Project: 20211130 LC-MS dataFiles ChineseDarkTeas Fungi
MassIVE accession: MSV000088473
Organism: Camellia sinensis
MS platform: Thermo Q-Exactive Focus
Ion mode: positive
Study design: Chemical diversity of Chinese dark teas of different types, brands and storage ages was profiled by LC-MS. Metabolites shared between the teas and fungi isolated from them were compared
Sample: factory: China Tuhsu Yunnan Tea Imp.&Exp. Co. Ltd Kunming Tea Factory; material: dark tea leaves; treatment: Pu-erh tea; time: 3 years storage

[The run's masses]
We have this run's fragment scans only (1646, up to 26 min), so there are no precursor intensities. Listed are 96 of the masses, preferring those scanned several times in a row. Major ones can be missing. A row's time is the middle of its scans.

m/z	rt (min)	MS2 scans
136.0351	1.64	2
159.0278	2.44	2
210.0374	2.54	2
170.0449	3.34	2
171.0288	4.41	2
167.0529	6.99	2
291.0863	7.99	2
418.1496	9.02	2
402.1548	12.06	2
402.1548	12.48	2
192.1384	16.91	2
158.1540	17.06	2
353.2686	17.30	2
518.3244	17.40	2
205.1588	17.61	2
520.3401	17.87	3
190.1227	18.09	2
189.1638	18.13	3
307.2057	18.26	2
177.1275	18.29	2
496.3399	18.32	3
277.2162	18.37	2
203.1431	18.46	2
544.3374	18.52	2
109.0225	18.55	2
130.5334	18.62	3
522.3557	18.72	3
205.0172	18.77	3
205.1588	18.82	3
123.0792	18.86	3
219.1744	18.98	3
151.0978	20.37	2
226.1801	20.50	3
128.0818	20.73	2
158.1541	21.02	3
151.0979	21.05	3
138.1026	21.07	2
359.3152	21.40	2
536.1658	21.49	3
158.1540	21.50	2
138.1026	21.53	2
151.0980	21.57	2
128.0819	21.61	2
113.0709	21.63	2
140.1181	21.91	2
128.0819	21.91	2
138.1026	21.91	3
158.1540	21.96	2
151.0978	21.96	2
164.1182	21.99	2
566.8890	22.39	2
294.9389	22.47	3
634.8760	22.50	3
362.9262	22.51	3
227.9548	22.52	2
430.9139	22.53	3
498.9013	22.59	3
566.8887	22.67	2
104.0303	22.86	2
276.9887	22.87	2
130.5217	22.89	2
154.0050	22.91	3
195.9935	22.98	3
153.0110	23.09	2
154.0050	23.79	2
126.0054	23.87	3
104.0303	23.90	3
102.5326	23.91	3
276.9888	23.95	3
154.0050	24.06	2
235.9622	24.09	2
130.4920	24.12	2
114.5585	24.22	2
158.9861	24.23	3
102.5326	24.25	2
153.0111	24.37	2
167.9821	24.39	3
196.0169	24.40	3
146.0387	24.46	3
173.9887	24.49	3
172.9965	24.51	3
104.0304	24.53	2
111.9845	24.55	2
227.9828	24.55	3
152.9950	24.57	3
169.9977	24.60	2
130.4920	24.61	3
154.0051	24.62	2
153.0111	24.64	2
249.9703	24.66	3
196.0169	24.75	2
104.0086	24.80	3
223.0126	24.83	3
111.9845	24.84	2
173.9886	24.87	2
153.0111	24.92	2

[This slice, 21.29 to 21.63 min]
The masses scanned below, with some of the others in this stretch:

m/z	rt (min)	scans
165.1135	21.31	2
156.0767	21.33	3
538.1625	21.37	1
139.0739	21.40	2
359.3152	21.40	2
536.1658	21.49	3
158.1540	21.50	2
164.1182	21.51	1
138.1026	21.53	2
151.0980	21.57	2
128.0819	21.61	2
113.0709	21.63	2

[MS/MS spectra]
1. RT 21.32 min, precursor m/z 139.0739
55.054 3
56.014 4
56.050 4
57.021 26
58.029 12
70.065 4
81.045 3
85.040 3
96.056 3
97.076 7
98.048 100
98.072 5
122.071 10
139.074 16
Fragments with one fitting formula: 122.071 C6H8N3+, 98.072 C4H8N3+, 97.076 C5H9N2+.

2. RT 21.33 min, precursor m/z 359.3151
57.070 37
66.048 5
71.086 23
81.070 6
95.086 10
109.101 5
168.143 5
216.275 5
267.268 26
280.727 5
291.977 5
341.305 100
Likely the lipid MG 18:0 (C21H42O4, [M+H]+).
Peak formulas, by exact mass: 57.070 = C4H9+; 71.086 = C5H11+; 81.070 = C6H9+; 95.086 = C7H11+; 109.101 = C8H13+; 267.268 = C18H35O+; 341.305 = C21H41O3+

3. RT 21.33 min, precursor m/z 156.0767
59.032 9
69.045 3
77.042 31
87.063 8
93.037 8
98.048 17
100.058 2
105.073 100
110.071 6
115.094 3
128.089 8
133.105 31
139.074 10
Tentative composition C6H10N3O2+. This scan alone may not settle the call. Some main peaks are unassigned, so the spectrum may be mixed.

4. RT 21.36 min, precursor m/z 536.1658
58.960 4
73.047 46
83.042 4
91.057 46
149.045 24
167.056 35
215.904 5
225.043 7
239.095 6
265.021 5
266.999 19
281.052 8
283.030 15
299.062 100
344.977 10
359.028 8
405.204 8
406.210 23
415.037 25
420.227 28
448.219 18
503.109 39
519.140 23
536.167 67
Likely siloxane background ion.

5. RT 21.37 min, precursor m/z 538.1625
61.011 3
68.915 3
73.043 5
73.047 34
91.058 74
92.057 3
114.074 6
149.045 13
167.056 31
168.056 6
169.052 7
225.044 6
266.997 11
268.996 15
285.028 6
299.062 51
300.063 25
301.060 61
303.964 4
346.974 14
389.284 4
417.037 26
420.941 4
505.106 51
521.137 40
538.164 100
Likely siloxane background ion.

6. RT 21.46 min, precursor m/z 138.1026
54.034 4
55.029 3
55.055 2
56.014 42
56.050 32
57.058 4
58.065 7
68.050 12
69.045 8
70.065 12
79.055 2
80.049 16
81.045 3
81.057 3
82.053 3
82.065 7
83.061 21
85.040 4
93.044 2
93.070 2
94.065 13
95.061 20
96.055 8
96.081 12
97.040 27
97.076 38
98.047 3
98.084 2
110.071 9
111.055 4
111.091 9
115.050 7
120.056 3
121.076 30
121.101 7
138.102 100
Ion formula C7H12N3+; adduct and structure open.
Peak formulas, by exact mass: 54.034 = C3H4N+; 55.029 = C2H3N2+; 55.055 = C4H7+; 56.050 = C3H6N+; 58.065 = C3H8N+; 68.050 = C4H6N+; 69.045 = C3H5N2+; 70.065 = C4H8N+; 79.055 = C6H7+; 80.049 = C5H6N+; 81.045 = C4H5N2+; 82.065 = C5H8N+; 83.061 = C4H7N2+; 93.044 = C5H5N2+; 94.065 = C6H8N+; 95.061 = C5H7N2+; 96.055 = C4H6N3+; 96.081 = C6H10N+; 97.076 = C5H9N2+; 110.071 = C5H8N3+; 111.091 = C6H11N2+; 121.076 = C7H9N2+; 138.102 = C7H12N3+ precursor

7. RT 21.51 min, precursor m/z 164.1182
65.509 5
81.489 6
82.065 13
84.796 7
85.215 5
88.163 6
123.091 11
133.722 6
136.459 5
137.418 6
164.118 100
Ion formula C9H14N3+; adduct and structure open.

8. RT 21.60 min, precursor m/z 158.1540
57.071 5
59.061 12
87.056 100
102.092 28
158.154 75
Ion C9H20NO+, likely [M+H]+ of C9H19NO; structure open.

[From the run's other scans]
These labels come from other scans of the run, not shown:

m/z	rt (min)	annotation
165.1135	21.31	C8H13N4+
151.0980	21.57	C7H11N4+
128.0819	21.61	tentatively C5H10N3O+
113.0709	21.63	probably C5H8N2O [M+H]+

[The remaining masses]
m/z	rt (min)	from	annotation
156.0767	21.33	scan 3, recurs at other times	tentatively C6H10N3O2+ (the spectrum may be mixed) (perhaps background, or a peak's tail)
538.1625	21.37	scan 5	probably a siloxane background ion
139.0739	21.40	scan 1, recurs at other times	unassigned (perhaps background, or a peak's tail)
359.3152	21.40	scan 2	likely MG 18:0, C21H42O4 [M+H]+
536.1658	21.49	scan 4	probably a siloxane background ion
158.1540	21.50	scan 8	probably C9H19NO [M+H]+
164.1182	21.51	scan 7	probably C9H14N3+
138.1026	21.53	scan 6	C7H12N3+